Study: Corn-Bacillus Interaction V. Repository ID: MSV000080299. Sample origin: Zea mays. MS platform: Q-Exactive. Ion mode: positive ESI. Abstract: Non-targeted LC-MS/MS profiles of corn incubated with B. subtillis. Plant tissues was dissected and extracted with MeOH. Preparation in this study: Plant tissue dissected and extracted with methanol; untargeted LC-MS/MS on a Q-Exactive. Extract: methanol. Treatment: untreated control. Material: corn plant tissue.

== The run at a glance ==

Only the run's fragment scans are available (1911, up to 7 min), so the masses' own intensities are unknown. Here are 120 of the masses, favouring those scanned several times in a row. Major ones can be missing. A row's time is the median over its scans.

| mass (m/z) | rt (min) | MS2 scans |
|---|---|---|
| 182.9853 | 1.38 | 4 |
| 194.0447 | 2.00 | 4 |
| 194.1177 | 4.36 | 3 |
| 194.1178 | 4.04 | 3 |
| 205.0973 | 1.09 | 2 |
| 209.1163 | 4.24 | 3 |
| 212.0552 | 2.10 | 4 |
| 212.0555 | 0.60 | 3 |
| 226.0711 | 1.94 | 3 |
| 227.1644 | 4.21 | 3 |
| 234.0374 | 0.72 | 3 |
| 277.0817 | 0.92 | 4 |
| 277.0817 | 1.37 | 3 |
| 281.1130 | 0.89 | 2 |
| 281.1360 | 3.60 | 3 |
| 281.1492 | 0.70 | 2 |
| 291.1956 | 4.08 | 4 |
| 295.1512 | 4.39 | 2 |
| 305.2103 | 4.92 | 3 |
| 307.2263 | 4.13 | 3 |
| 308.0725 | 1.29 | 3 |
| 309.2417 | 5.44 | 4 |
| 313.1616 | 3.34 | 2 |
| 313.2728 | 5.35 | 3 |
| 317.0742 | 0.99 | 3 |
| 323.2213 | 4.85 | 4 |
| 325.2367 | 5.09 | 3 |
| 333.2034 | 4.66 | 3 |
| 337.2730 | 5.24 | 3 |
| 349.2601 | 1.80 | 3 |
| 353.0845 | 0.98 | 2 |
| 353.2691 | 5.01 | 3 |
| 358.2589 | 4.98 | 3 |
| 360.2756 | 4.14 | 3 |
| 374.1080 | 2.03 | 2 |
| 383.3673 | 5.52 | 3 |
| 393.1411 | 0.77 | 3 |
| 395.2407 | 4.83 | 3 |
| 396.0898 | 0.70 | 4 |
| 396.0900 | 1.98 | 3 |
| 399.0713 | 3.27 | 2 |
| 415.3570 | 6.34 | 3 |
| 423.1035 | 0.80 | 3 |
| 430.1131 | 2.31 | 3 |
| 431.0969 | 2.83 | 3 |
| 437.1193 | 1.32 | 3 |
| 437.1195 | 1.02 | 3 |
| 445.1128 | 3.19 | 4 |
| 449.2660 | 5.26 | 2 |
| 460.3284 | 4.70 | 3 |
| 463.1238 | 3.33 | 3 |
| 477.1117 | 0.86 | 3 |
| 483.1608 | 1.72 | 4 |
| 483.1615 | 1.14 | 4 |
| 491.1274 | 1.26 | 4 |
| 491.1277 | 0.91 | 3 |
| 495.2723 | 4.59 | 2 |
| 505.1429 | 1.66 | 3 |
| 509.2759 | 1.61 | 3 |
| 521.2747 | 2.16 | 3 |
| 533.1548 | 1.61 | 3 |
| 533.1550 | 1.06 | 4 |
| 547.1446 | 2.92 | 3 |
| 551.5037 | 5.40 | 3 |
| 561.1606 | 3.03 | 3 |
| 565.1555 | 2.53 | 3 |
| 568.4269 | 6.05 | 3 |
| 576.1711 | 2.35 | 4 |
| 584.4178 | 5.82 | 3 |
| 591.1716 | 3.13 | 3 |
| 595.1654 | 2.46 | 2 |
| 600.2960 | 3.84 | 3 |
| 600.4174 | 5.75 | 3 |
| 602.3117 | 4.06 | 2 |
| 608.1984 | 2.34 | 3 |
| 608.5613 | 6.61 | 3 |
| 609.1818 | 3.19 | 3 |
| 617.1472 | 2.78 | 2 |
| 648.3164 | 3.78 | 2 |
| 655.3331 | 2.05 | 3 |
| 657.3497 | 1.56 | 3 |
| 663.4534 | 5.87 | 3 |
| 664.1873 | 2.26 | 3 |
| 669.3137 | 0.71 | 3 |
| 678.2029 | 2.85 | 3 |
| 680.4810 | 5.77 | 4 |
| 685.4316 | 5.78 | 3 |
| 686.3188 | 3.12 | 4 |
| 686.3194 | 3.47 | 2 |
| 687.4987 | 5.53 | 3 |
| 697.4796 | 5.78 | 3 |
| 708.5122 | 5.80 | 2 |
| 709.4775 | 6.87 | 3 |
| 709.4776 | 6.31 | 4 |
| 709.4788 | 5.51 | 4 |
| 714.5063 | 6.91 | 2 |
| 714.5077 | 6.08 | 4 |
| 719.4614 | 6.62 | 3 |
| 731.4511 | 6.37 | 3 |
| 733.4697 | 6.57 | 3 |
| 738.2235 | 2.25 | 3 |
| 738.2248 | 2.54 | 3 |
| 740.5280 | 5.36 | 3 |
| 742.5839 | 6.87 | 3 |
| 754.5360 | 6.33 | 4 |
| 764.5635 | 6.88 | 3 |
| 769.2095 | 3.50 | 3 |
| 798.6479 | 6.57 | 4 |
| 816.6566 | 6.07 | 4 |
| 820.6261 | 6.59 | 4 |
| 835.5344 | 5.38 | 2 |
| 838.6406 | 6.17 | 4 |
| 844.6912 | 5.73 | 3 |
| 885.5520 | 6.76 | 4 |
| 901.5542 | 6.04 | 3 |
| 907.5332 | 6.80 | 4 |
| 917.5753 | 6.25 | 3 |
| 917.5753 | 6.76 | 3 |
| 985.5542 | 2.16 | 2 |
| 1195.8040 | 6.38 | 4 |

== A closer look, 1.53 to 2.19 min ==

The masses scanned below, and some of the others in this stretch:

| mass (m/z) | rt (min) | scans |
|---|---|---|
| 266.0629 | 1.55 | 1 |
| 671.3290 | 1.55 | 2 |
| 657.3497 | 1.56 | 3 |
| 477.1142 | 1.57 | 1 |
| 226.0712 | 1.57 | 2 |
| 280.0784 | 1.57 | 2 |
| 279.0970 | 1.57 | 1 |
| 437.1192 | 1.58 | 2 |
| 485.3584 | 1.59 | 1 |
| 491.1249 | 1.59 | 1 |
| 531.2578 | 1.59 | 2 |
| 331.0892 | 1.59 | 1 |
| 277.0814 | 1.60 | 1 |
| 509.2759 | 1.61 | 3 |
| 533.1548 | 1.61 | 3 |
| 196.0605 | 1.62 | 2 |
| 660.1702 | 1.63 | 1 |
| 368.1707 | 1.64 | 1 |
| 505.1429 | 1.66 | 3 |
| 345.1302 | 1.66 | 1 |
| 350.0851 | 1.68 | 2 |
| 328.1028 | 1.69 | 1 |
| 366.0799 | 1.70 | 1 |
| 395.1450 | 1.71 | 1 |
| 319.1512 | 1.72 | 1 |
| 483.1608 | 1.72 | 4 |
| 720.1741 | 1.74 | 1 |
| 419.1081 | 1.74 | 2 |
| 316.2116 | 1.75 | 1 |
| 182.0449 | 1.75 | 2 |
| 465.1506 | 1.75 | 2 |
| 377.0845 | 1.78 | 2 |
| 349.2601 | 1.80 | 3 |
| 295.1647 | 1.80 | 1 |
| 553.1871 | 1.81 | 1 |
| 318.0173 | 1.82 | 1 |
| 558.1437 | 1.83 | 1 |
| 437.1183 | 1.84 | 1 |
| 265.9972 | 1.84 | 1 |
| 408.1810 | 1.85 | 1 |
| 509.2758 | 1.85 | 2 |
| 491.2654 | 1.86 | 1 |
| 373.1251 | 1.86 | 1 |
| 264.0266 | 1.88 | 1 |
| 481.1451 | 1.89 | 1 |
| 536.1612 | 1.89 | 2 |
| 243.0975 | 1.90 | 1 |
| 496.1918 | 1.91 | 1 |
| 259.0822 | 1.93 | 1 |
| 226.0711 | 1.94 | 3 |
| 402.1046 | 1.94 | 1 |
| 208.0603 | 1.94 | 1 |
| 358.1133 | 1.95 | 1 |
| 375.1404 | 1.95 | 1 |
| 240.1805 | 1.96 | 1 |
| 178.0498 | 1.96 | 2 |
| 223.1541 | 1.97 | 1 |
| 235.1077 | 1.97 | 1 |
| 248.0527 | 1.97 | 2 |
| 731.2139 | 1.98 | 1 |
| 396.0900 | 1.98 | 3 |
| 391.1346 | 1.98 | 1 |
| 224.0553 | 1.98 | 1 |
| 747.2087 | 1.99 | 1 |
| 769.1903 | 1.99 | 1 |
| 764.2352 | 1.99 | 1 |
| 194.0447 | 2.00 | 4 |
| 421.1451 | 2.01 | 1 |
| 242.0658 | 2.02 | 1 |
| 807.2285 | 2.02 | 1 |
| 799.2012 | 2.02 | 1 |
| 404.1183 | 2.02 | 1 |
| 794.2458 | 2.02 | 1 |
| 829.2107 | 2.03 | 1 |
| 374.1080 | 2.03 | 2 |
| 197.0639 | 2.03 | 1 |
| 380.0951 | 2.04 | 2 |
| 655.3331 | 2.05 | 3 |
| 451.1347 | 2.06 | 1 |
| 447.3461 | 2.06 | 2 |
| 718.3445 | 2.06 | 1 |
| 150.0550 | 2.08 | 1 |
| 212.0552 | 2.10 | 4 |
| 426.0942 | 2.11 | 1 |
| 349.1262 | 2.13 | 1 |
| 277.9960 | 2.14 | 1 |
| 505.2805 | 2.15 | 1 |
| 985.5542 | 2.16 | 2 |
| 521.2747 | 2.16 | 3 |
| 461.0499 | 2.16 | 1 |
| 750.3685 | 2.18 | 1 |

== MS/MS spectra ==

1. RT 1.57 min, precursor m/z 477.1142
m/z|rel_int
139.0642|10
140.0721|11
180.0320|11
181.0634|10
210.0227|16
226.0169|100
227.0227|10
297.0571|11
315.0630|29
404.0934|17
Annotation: Ion formula probably C18H25N2O11S+. This scan alone may not settle the call.
Annotated peaks: 315.0630 C12H15N2O6S+ (loss of C6H10O5); 226.0169 C9H8NO4S+; 210.0227 C9H8NO3S+; 181.0634 C5H13N2O3S+; 180.0320 C5H10NO4S+

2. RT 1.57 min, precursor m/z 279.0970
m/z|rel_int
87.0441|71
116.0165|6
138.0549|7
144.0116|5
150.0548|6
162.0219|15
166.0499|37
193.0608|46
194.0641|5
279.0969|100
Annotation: Candidate ion formulas, none certain: C13H15N2O5+ 0.62. If right, neutral C13H14N2O5, [M+H]+. If C13H15N2O5+: fragment formulas: 193.0608 C9H9N2O3+, 166.0499 C8H8NO3+, 150.0548 C8H8NO2+, 138.0549 C7H8NO2+, 87.0441 C4H7O2+. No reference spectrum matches.

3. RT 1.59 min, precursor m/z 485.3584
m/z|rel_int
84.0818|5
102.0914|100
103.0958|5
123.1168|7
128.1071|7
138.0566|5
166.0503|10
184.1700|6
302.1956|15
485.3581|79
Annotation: Likely CC1(C)CC(OC(=O)CCC(=O)OC2CC(C)(C)N(CCO)C(C)(C)C2)CC(C)(C)N1CCO (C26H48N2O6, [M+H]+). Class: Piperidines.
Annotated peaks: 485.3581 C26H49N2O6+ precursor; 302.1956 C15H28NO5+ (piece *OC(=O)CCC(=O)OC1CC(C)(C)N(CCO)C(C)(C)C1); 184.1700 C11H22NO+ (piece *C1CC(C)(C)N(CCO)C(C)(C)C1); 166.0503 C8H8NO3+; 128.1071 C7H14NO+; 123.1168 C9H15+; 102.0914 C5H12NO+; 84.0818 C5H10N+ tetrahydropyridinium (piperidine type)
Chance of each structure for C26H48N2O6 [M+H]+: CC1(C)CC(OC(=O)CCC(=O)OC2CC(C)(C)N(CCO)C(C)(C)C2)CC(C)(C)N1CCO: 71%; CCON1C(C)(C)CC(OC(=O)CCC(=O)OC2CC(C)(C)N(OCC)C(C)(C)C2)CC1(C)C: 4%; not listed: 25%

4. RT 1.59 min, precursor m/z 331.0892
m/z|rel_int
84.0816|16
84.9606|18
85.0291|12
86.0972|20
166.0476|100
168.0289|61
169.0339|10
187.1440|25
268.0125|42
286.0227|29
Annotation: Possibly a dimer of the ion at 166.0476. Small ions: 86.0972 C5H12N+, 85.0291 C4H5O2+, 84.0816 C5H10N+. Possible markers: 86.0972 (leucine or isoleucine immonium), 84.0816 (lysine or pipecolate immonium). Formula: undetermined. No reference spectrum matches.

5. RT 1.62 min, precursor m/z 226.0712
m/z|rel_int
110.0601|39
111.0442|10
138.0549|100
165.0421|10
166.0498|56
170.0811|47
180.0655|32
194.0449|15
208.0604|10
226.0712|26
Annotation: Likely formula C10H11NO5 ([M+H]+, ion C10H12NO5+).
Annotated peaks: 226.0712 C10H12NO5+ precursor; 208.0604 C10H10NO4+ (loss of H2O); 194.0449 C9H8NO4+ (loss of CH4O); 180.0655 C9H10NO3+ (loss of CH2O2); 170.0811 C8H12NO3+ (loss of C2O2); 166.0498 C8H8NO3+ (loss of C2H4O2); 138.0549 C7H8NO2+ (loss of C3H4O3); 111.0442 C6H7O2+ (loss of C4H5NO3); 110.0601 C6H8NO+ (loss of C4H4O4)

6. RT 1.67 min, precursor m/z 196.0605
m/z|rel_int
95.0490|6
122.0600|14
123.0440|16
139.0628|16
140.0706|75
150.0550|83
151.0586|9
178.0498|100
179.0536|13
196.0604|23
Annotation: The ion is C9H10NO4+.
Annotated peaks: 196.0604 C9H10NO4+ precursor; 178.0498 C9H8NO3+ (loss of H2O); 150.0550 C8H8NO2+ (loss of CH2O2); 140.0706 C7H10NO2+ (loss of C2O2); 139.0628 C7H9NO2+•; 123.0440 C7H7O2+ (loss of C2H3NO2); 122.0600 C7H8NO+ (loss of C2H2O3); 95.0490 C6H7O+ (loss of C3H3NO3)

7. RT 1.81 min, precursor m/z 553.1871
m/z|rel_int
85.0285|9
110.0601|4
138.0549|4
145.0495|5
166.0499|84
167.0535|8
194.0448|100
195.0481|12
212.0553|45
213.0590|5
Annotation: Tentatively DIBOA dihexose, COc1ccc2c(c1)OC(OC1OC(CO)C(O)C(OC3OC(CO)C(O)C(O)C3O)C1O)C(=O)N2O or a related isomer (C21H29NO15, [M+NH4]+). Class: Benzoxazines.
Annotated peaks: 212.0553 C9H10NO5+; 194.0448 C9H8NO4+; 166.0499 C8H8NO3+; 145.0495 C6H9O4+; 85.0285 C4H5O2+
Chance of each structure for C21H29NO15 [M+NH4]+: DIBOA dihexose, COc1ccc2c(c1)OC(OC1OC(CO)C(O)C(OC3OC(CO)C(O)C(O)C3O)C1O)C(=O)N2O: 26%; COc1ccc2c(c1)OC(OC1OC(CO)C(O)C(O)C1O)C(=O)N2OC1OC(CO)C(O)C(O)C1O: 13%; COc1ccc2c(c1)OC(OC1OC(COC3OC(CO)C(O)C(O)C3O)C(O)C(O)C1O)C(=O)N2O (in silico): 5%; COc1ccc2c(c1)OC(OC1OC(CO)C(OC3OC(CO)C(O)C(O)C3O)C(O)C1O)C(=O)N2O (in silico): 3%; DIMBOA + O-Hex-Hex, COc1ccc2c(c1)OC(OC1OC(CO)C(O)C(O)C1OC1OC(CO)C(O)C(O)C1O)C(=O)N2O (in silico): 3%; not listed: 50%

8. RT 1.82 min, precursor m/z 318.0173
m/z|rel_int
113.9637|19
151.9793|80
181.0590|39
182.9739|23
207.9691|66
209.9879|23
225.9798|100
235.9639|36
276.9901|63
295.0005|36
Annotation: Reads as iron adduct ion (FeC12H12N3O4+).

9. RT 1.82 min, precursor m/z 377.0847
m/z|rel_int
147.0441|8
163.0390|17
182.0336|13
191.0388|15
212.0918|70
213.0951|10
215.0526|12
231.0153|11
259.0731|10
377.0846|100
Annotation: The ion is C16H18NaO9+.

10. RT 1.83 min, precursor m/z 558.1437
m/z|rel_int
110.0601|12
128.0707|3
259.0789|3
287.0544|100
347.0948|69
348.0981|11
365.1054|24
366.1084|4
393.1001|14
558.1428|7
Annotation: Comes out with scan 7, and the two masses fit one molecule, C21H29NO15, as [M+NH4]+ there and [M+Na]+ here. That would make the ion C21H29NNaO15+.
Annotated peaks: 558.1428 C21H29NNaO15+ precursor; 393.1001 C13H22NaO12+ (loss of C8H7NO3); 365.1054 C12H22NaO11+ (loss of C9H7NO4); 347.0948 C12H20NaO10+; 287.0544 C15H11O6+; 110.0601 C6H8NO+
Chance of each structure for C21H29NO15 [M+Na]+: COc1ccc2c(c1)OC(OC1OC(COC3OC(CO)C(O)C(O)C3O)C(O)C(O)C1O)C(=O)N2O (in silico): 9%; COc1ccc2c(c1)OC(OC1OC(CO)C(OC3OC(CO)C(O)C(O)C3O)C(O)C1O)C(=O)N2O (in silico): 7%; DIBOA dihexose, COc1ccc2c(c1)OC(OC1OC(CO)C(O)C(OC3OC(CO)C(O)C(O)C3O)C1O)C(=O)N2O: 4%; not listed: 80%

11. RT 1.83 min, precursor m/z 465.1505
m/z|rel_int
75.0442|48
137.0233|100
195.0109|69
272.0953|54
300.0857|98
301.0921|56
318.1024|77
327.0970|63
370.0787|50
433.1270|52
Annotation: Reads as metal adduct ion.

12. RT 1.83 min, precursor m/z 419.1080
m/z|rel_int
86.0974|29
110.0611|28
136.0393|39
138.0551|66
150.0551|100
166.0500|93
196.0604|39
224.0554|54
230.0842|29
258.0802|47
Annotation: Reads as calcium adduct ion (CaC15H25NO10+). This scan alone may not settle the call.

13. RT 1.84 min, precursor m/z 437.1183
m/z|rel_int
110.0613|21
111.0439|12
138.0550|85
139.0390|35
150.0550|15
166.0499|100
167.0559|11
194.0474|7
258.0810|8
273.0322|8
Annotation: Small ions: 139.0390 C7H7O3+, 138.0550 C7H8NO2+. Formula: undetermined. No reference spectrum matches.

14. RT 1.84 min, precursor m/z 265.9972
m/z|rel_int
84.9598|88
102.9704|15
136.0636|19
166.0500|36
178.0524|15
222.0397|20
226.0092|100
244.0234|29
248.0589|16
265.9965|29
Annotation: Formula: undetermined. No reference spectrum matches.

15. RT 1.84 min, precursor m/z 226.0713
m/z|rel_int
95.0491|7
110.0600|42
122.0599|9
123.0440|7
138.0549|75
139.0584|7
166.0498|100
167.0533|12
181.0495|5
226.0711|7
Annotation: C10H11NO5, [M+H]+: HDMBOA or an isomer (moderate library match). COc1ccc2c(c1)OC(O)C(=O)N2OC. Compound class: Organoheterocyclic compounds / Benzoxazines.
Annotated peaks: 226.0711 C10H12NO5+ precursor; 166.0498 C8H8NO3+ (loss of C2H4O2); 138.0549 C7H8NO2+ (loss of C3H4O3); 122.0599 C7H8NO+ (loss of C3H4O4); 110.0600 C6H8NO+ (loss of C4H4O4)

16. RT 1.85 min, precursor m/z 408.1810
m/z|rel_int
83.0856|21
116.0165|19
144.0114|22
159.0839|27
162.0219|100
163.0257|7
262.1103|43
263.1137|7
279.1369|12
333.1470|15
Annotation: Likely formula C16H29N3O7S ([M+H]+, ion C16H30N3O7S+). Class: Carboxylic acids and derivatives.
Annotated peaks: 333.1470 C14H25N2O5S+ (loss of C2H5NO2); 279.1369 C11H23N2O4S+ (loss of C5H7NO3); 262.1103 C11H20NO4S+ (loss of C5H10N2O3); 162.0219 C5H8NO3S+; 159.0839 C8H15OS+; 144.0114 C5H6NO2S+; 116.0165 C4H6NOS+; 83.0856 C6H11+

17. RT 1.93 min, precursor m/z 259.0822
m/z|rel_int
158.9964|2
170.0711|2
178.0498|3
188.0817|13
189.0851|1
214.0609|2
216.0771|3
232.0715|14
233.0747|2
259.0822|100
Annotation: Likely formula C12H10N4O3 ([M+H]+, ion C12H11N4O3+). Class: Pteridines and derivatives.
Annotated peaks: 259.0822 C12H11N4O3+ precursor; 232.0715 C11H10N3O3+ (loss of HCN); 216.0771 C11H10N3O2+ (loss of HNCO); 214.0609 C11H8N3O2+ (loss of CH3NO); 188.0817 C10H10N3O+ (loss of C2HNO2); 178.0498 C9H8NO3+ (loss of C3H3N3); 170.0711 C10H8N3+ (loss of C2H3NO3)
Chance of each structure for C12H10N4O3 [M+H]+: 8-methoxy-7-methyl-1H-benzo[g]pteridine-2,4-dione, COc1cc2nc3[nH]c(=O)[nH]c(=O)c3nc2cc1C: 9%; 11-hydroxylumichrome, Cc1cc2nc3[nH]c(=O)[nH]c(=O)c3nc2cc1CO: 7%; not listed: 84%

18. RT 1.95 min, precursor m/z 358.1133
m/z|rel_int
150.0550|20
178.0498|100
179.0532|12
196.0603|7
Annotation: [M+H]+ of C15H19NO9; probably HMBOA + O-Hex, COc1ccc2c(c1)OC(OC1OC(CO)C(O)C(O)C1O)C(=O)N2 or a near isomer.
Annotated peaks: 196.0603 C9H10NO4+ (loss of C6H10O5); 178.0498 C9H8NO3+ (loss of C6H12O6); 150.0550 C8H8NO2+

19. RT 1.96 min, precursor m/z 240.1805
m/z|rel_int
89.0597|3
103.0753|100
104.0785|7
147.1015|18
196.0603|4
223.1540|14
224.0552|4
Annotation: [M+NH4]+ of C10H22O5: Tetraglyme, COCCOCCOCCOCCOC. Class: Organooxygen compounds.
Annotated peaks: 223.1540 C10H23O5+ (loss of NH3); 147.1015 C7H15O3+ (piece *CCOCCOCCOC); 103.0753 C5H11O2+ (piece *CCOCCOC)
Chance of each structure for C10H22O5 [M+NH4]+: Tetraglyme, COCCOCCOCCOCCOC: 98%; not listed: 2%

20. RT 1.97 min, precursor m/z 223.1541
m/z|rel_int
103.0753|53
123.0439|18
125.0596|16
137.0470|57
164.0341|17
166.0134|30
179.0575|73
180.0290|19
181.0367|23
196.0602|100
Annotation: Elutes with scan 19, and together they fit one molecule, C10H22O5, as [M+NH4]+ there and [M+H]+ here. So this ion is probably C10H23O5+.

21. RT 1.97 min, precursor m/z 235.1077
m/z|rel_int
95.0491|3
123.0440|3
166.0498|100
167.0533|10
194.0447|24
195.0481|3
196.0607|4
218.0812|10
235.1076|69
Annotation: Likely formula C12H14N2O3 ([M+H]+, ion C12H15N2O3+).
Annotated peaks: 235.1076 C12H15N2O3+ precursor; 218.0812 C12H12NO3+ (loss of NH3); 166.0498 C8H8NO3+ (loss of C4H7N)

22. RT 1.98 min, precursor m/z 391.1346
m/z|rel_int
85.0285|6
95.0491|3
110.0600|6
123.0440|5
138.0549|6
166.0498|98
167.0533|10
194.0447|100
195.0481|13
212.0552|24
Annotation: [M+NH4]+ of C15H19NO10: DIMBOA + O-Hex, COc1ccc2c(c1)OC(OC1OC(CO)C(O)C(O)C1O)C(=O)N2O, or an isomer much like it. Class: Organooxygen compounds.
Annotated peaks: 212.0552 C9H10NO5+ (loss of C6H13NO5); 194.0447 C9H8NO4+ (loss of C6H15NO6); 166.0498 C8H8NO3+; 138.0549 C7H8NO2+; 123.0440 C7H7O2+; 110.0600 C6H8NO+; 85.0285 C4H5O2+

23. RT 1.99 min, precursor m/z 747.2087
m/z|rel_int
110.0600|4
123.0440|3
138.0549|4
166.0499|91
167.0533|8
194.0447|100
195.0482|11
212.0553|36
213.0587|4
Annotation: Elutes with scan 22, and together they fit one molecule, C15H19NO10, as [M+NH4]+ there and [2M+H]+ here. The ion is then C30H39N2O20+.
Annotated peaks: 212.0553 C9H10NO5+; 194.0447 C9H8NO4+; 166.0499 C8H8NO3+; 138.0549 C7H8NO2+; 110.0600 C6H8NO+

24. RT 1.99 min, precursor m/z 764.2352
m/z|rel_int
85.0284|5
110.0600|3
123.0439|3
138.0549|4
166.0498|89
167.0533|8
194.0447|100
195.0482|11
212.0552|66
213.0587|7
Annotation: Elutes with scan 22, and together they fit one molecule, C15H19NO10, as [M+NH4]+ there and [2M+NH4]+ here. Tentatively DIMBOA + O-Hex, COc1ccc2c(c1)OC(OC1OC(CO)C(O)C(O)C1O)C(=O)N2O or a related isomer (C15H19NO10, [2M+NH4]+). Another ion of the same compound would help confirm this.
Annotated peaks: 212.0552 C9H10NO5+; 194.0447 C9H8NO4+; 166.0498 C8H8NO3+; 138.0549 C7H8NO2+; 85.0284 C4H5O2+

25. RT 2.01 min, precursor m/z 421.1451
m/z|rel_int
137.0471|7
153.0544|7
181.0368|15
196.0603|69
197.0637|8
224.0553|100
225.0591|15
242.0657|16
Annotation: [M+NH4]+ of C16H21NO11; probably COc1ccc2c(c1OC)OC(OC1OC(CO)C(O)C(O)C1O)C(=O)N2O or a near isomer. Class: Organooxygen compounds.
Annotated peaks: 242.0657 C10H12NO6+ (loss of C6H13NO5); 224.0553 C10H10NO5+ (loss of C6H15NO6); 196.0603 C9H10NO4+; 181.0368 C8H7NO4+•; 153.0544 C8H9O3+

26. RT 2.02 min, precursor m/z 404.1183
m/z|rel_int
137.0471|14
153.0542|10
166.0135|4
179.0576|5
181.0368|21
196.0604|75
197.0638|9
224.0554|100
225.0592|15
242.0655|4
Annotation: Elutes with scan 25, and the two masses fit one molecule, C16H21NO11, as [M+NH4]+ there and [M+H]+ here. Tentatively COc1ccc2c(c1OC)OC(OC1OC(CO)C(O)C(O)C1O)C(=O)N2O or a related isomer (C16H21NO11, [M+H]+). Class: Organooxygen compounds.
Annotated peaks: 242.0655 C10H12NO6+ (loss of C6H10O5); 224.0554 C10H10NO5+ (loss of C6H12O6); 196.0604 C9H10NO4+; 181.0368 C8H7NO4+•; 153.0542 C8H9O3+; 137.0471 C7H7NO2+•

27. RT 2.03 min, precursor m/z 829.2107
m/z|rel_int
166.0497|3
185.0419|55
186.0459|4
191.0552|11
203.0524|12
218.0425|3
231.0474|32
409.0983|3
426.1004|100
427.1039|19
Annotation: Elutes with scan 25, and together they fit one molecule, C16H21NO11, as [M+NH4]+ there and [2M+Na]+ here. The ion is then C32H42N2NaO22+.
Annotated peaks: 426.1004 C16H21NNaO11+; 231.0474 C7H12NaO7+; 203.0524 C6H12NaO6+; 191.0552 C7H11O6+; 185.0419 C6H10NaO5+

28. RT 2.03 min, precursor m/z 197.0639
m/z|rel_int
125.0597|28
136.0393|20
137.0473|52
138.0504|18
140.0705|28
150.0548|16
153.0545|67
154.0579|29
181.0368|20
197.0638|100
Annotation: Likely formula C9H9NO4 ([M+H]+, ion C9H10NO4+). What was isolated is the M+1 isotope of that ion.

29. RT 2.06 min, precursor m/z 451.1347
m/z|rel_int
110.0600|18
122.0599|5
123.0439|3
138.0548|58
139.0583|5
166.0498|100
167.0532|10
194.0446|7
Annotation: Ion formula probably C20H23N2O10+.
Annotated peaks: 194.0446 C9H8NO4+; 166.0498 C8H8NO3+; 138.0548 C7H8NO2+; 122.0599 C7H8NO+; 110.0600 C6H8NO+

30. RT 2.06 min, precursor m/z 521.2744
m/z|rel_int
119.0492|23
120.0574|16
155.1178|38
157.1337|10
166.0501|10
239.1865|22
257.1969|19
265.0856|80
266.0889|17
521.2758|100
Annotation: Ion formula probably C29H37N4O5+.
Annotated peaks: 521.2758 C29H37N4O5+ precursor; 265.0856 C17H13O3+; 257.1969 C12H25N4O2+; 239.1865 C12H23N4O+; 166.0501 C8H8NO3+; 157.1337 C8H17N2O+; 155.1178 C8H15N2O+; 120.0574 C8H8O+•; 119.0492 C8H7O+

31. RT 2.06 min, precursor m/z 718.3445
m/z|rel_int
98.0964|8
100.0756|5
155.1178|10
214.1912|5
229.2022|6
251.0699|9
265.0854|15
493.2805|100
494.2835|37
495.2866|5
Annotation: Small ions: 98.0964 C6H12N+. Formula: undetermined. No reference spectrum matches.

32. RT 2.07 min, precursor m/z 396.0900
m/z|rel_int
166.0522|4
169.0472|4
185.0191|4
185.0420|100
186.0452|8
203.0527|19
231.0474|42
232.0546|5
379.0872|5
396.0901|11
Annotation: Comes out with scan 22, and the two masses fit one molecule, C15H19NO10, as [M+NH4]+ there and [M+Na]+ here. [M+Na]+ of C15H19NO10; probably DIMBOA + O-Hex, COc1ccc2c(c1)OC(OC1OC(CO)C(O)C(O)C1O)C(=O)N2O or a near isomer.
Annotated peaks: 396.0901 C15H19NNaO10+ precursor; 231.0474 C7H12NaO7+ (loss of C8H7NO3); 203.0527 C6H12NaO6+ (loss of C9H7NO4); 185.0420 C6H10NaO5+

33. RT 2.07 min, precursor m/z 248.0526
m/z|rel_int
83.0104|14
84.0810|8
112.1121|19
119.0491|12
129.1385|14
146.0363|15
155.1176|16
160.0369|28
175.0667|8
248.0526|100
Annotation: This mass peaks at the same time as that of scan 15, and the two masses fit one molecule, C10H11NO5, as [M+H]+ there and [M+Na]+ here. The ion is then C10H11NNaO5+.

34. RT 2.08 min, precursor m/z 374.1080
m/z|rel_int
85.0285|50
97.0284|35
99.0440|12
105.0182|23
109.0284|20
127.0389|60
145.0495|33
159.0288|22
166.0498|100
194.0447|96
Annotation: Elutes with scan 22, and the two masses fit one molecule, C15H19NO10, as [M+NH4]+ there and [M+H]+ here. That would make the ion C15H20NO10+.
Annotated peaks: 194.0447 C9H8NO4+ (loss of C6H12O6); 166.0498 C8H8NO3+; 159.0288 C6H7O5+; 145.0495 C6H9O4+; 127.0389 C6H7O3+; 109.0284 C6H5O2+; 105.0182 C3H5O4+; 99.0440 C5H7O2+; 97.0284 C5H5O2+; 85.0285 C4H5O2+

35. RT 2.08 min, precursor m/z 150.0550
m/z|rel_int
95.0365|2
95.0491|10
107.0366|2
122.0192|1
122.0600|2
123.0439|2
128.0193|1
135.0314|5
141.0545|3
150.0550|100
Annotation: Likely formula C8H7NO2 ([M+H]+, ion C8H8NO2+).
Annotated peaks: 150.0550 C8H8NO2+ precursor; 135.0314 C7H5NO2+•; 123.0439 C7H7O2+ (loss of HCN); 122.0600 C7H8NO+ (loss of CO); 107.0366 C6H5NO+•; 95.0491 C6H7O+ (loss of C2HNO); 95.0365 C5H5NO+•

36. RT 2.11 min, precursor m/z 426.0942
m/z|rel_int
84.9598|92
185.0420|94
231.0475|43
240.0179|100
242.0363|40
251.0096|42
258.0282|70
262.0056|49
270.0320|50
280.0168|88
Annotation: Candidate ion formulas, none certain: C15H21N3NaO8S+ 0.09. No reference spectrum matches.

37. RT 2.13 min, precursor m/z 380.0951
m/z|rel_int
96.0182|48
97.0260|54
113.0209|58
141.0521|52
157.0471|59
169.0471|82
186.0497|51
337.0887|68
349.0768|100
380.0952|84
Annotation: Likely formula C15H19NO9 ([M+Na]+, ion C15H19NNaO9+).
Annotated peaks: 380.0952 C15H19NNaO9+ precursor; 349.0768 C14H16NNaO8+•; 337.0887 C14H18NaO8+ (loss of HNCO); 169.0471 C6H10NaO4+; 157.0471 C5H10NaO4+; 141.0521 C5H10NaO3+; 113.0209 C3H6NaO3+; 97.0260 C3H6NaO2+
Chance of each structure for C15H19NO9 [M+Na]+: CON1C(=O)C(OC2OC(CO)C(O)C(O)C2O)Oc2ccccc21: 45%; not listed: 55%

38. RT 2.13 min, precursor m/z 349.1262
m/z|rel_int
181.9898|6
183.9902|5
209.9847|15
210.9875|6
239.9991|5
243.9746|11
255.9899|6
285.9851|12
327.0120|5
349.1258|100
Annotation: Ion formula probably C16H22NaO7+. Another ion of the same compound would help confirm this.

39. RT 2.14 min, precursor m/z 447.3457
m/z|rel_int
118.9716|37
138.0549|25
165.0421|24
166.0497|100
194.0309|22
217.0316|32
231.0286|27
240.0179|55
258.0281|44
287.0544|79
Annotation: Ion formula probably C28H47O4+. This scan alone may not settle the call. Some main peaks are unassigned, so the spectrum may be mixed.

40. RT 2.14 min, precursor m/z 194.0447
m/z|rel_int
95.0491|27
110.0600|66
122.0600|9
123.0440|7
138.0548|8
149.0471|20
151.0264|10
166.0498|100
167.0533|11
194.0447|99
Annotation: The ion is C9H8NO4+.
Annotated peaks: 194.0447 C9H8NO4+ precursor; 166.0498 C8H8NO3+ (loss of CO); 149.0471 C8H7NO2+•; 138.0548 C7H8NO2+ (loss of C2O2); 123.0440 C7H7O2+ (loss of C2HNO2); 122.0600 C7H8NO+ (loss of C2O3); 110.0600 C6H8NO+ (loss of C3O3); 95.0491 C6H7O+ (loss of C3HNO3)

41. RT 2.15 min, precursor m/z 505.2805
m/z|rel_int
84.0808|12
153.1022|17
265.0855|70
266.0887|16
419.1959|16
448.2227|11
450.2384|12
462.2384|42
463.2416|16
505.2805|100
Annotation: Ion formula probably C29H37N4O4+.
Annotated peaks: 505.2805 C29H37N4O4+ precursor; 462.2384 C27H32N3O4+ (loss of C2H5N); 450.2384 C26H32N3O4+ (loss of C3H5N); 448.2227 C26H30N3O4+ (loss of C3H7N); 419.1959 C25H27N2O4+ (loss of C4H10N2); 265.0855 C17H13O3+; 153.1022 C8H13N2O+; 84.0808 C5H10N+

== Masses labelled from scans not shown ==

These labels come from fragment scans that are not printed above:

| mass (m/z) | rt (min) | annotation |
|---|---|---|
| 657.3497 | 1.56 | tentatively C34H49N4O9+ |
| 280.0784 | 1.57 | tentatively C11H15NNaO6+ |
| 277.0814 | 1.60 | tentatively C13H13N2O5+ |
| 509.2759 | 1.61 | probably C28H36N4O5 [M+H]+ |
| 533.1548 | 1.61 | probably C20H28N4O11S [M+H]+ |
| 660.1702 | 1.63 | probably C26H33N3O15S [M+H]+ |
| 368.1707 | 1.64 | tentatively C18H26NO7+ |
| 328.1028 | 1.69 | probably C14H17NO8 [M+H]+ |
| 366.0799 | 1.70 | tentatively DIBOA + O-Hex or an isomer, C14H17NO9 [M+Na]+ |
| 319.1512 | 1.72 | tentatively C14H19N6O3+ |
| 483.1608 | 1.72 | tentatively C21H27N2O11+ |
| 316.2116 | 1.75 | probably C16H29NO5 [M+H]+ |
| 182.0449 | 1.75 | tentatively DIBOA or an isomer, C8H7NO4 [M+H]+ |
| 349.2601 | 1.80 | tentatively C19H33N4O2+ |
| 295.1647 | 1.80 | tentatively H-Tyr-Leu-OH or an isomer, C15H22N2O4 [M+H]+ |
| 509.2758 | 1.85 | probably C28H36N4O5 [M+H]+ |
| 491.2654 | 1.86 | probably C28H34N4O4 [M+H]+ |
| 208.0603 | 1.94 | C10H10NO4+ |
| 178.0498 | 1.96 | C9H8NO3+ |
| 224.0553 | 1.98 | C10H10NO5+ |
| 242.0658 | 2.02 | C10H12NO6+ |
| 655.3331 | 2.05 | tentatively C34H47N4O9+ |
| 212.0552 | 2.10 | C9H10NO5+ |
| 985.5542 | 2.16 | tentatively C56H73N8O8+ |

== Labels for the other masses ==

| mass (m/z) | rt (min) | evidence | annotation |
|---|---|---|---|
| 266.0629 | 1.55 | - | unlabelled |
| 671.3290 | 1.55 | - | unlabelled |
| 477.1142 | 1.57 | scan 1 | tentatively C18H25N2O11S+ |
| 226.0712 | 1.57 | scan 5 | probably C10H11NO5 [M+H]+ |
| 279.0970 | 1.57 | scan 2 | unlabelled |
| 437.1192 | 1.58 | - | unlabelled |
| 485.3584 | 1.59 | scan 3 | likely CC1(C)CC(OC(=O)CCC(=O)OC2CC(C)(C)N(CCO)C(C)(C)C2)CC(C)(C)N1CCO, C26H48N2O6 [M+H]+, usually a lab contaminant |
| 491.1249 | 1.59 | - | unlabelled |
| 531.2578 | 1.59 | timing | probably [M+Na]+ of the molecule that gives 509.2759 (C28H36N4O5) |
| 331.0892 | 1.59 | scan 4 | unlabelled |
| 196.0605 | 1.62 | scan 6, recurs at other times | C9H10NO4+ (perhaps background, or a peak's tail) |
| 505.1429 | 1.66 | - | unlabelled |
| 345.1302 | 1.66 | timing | probably [M+NH4]+ of the molecule that gives 328.1028 (C14H17NO8) |
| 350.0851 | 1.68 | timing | probably [M+Na]+ of the molecule that gives 328.1028 (C14H17NO8) |
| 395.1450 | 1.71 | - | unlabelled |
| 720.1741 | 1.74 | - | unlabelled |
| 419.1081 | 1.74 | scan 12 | probably a calcium adduct ion |
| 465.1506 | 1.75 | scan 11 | probably a metal adduct ion |
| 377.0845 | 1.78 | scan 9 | probably C16H18NaO9+ |
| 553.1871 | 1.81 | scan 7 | tentatively DIBOA dihexose or an isomer, C21H29NO15 [M+NH4]+ |
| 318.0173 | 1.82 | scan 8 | probably an iron adduct ion |
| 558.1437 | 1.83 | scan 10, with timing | probably [M+Na]+ of the molecule that gives 553.1871 (tentatively DIBOA dihexose or an isomer) |
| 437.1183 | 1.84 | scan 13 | unlabelled |
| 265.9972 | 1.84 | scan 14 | unlabelled |
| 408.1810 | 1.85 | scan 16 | probably C16H29N3O7S [M+H]+ |
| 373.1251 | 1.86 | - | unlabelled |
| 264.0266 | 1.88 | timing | probably [M+K]+ of the molecule that gives 226.0711 (tentatively HDMBOA or an isomer) |
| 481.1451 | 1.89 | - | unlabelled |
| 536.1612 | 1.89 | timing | probably [M+H]+ of the molecule that gives 553.1871 (tentatively DIBOA dihexose or an isomer) |
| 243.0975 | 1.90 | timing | probably [M+NH4]+ of the molecule that gives 226.0711 (tentatively HDMBOA or an isomer) |
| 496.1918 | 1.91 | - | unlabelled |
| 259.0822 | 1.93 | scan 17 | probably C12H10N4O3 [M+H]+ |
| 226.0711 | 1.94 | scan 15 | tentatively HDMBOA or an isomer, C10H11NO5 [M+H]+ |
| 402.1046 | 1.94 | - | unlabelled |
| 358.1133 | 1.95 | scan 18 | likely HMBOA + O-Hex or an isomer, C15H19NO9 [M+H]+ |
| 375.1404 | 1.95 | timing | probably [M+NH4]+ of the molecule that gives 358.1133 (likely HMBOA + O-Hex or an isomer) |
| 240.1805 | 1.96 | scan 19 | Tetraglyme, C10H22O5 [M+NH4]+, usually a lab contaminant |
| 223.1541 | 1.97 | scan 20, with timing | probably [M+H]+ of the molecule that gives 240.1805 (Tetraglyme), usually a lab contaminant |
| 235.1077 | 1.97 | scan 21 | probably C12H14N2O3 [M+H]+ |
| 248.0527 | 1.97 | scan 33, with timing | probably [M+Na]+ of the molecule that gives 226.0711 (tentatively HDMBOA or an isomer) |
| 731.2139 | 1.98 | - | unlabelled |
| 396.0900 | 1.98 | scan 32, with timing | probably [M+Na]+ of the molecule that gives 391.1346 (DIMBOA + O-Hex or an isomer) |
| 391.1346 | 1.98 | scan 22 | DIMBOA + O-Hex or an isomer, C15H19NO10 [M+NH4]+ |
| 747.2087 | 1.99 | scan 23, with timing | probably [2M+H]+ of the molecule that gives 391.1346 (DIMBOA + O-Hex or an isomer) |
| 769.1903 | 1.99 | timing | probably [2M+Na]+ of the molecule that gives 391.1346 (DIMBOA + O-Hex or an isomer) |
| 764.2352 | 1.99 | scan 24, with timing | probably [2M+NH4]+ of the molecule that gives 391.1346 (DIMBOA + O-Hex or an isomer) |
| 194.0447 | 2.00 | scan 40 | C9H8NO4+ |
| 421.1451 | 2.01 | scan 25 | likely COc1ccc2c(c1OC)OC(OC1OC(CO)C(O)C(O)C1O)C(=O)N2O or an isomer, C16H21NO11 [M+NH4]+ |
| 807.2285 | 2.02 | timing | probably [2M+H]+ of the molecule that gives 421.1451 (C16H21NO11) |
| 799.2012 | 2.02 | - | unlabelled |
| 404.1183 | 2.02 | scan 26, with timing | probably [M+H]+ of the molecule that gives 421.1451 (C16H21NO11) |
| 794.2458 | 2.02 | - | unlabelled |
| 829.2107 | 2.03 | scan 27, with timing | probably [2M+Na]+ of the molecule that gives 421.1451 (C16H21NO11) |
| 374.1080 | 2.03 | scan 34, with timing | probably [M+H]+ of the molecule that gives 391.1346 (DIMBOA + O-Hex or an isomer) |
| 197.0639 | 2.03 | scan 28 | perhaps an isotope peak of C9H10NO4+ |
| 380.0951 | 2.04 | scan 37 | probably C15H19NO9 [M+Na]+ |
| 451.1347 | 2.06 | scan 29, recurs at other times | tentatively C20H23N2O10+ (perhaps background, or a peak's tail) |
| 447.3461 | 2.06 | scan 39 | tentatively C28H47O4+ (the spectrum may be mixed) |
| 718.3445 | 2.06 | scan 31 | unlabelled |
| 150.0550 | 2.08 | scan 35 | probably C8H7NO2 [M+H]+ |
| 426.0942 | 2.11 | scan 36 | unlabelled |
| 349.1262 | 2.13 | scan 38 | tentatively C16H22NaO7+ |
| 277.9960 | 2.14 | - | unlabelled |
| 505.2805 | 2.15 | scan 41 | tentatively C29H37N4O4+ |
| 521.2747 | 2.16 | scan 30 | tentatively C29H37N4O5+ |
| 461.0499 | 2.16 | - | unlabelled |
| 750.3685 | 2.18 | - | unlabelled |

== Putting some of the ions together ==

- At 1.61 min, 2 masses probably come from one molecule, C28H36N4O5: 509.2759 [M+H]+ and 531.2578 [M+Na]+.
- At 1.69 min, 3 masses probably come from one molecule, C14H17NO8: 328.1028 [M+H]+, 350.0851 [M+Na]+ and 345.1302 [M+NH4]+.
- At 1.81 min, 3 masses probably come from one molecule, tentatively DIBOA dihexose or an isomer (C21H29NO15): 553.1871 [M+NH4]+, 536.1612 [M+H]+ and 558.1437 [M+Na]+.
- At 1.94 min, 4 masses probably come from one molecule, tentatively HDMBOA or an isomer (C10H11NO5): 226.0711 [M+H]+, 248.0527 [M+Na]+, 243.0975 [M+NH4]+ and 264.0266 [M+K]+.
- At 1.95 min, 2 masses probably come from one molecule, likely HMBOA + O-Hex or an isomer (C15H19NO9): 358.1133 [M+H]+ and 375.1404 [M+NH4]+.
- At 1.96 min, 2 masses probably come from one molecule, Tetraglyme (C10H22O5), usually a lab contaminant: 240.1805 [M+NH4]+ and 223.1541 [M+H]+.
- At 1.98 min, 6 masses probably come from one molecule, DIMBOA + O-Hex or an isomer (C15H19NO10): 391.1346 [M+NH4]+, 374.1080 [M+H]+, 396.0900 [M+Na]+, 747.2087 [2M+H]+, 769.1903 [2M+Na]+ and 764.2352 [2M+NH4]+.
- At 2.01 min, 4 masses probably come from one molecule, likely COc1ccc2c(c1OC)OC(OC1OC(CO)C(O)C(O)C1O)C(=O)N2O or an isomer (C16H21NO11): 421.1451 [M+NH4]+, 404.1183 [M+H]+, 807.2285 [2M+H]+ and 829.2107 [2M+Na]+.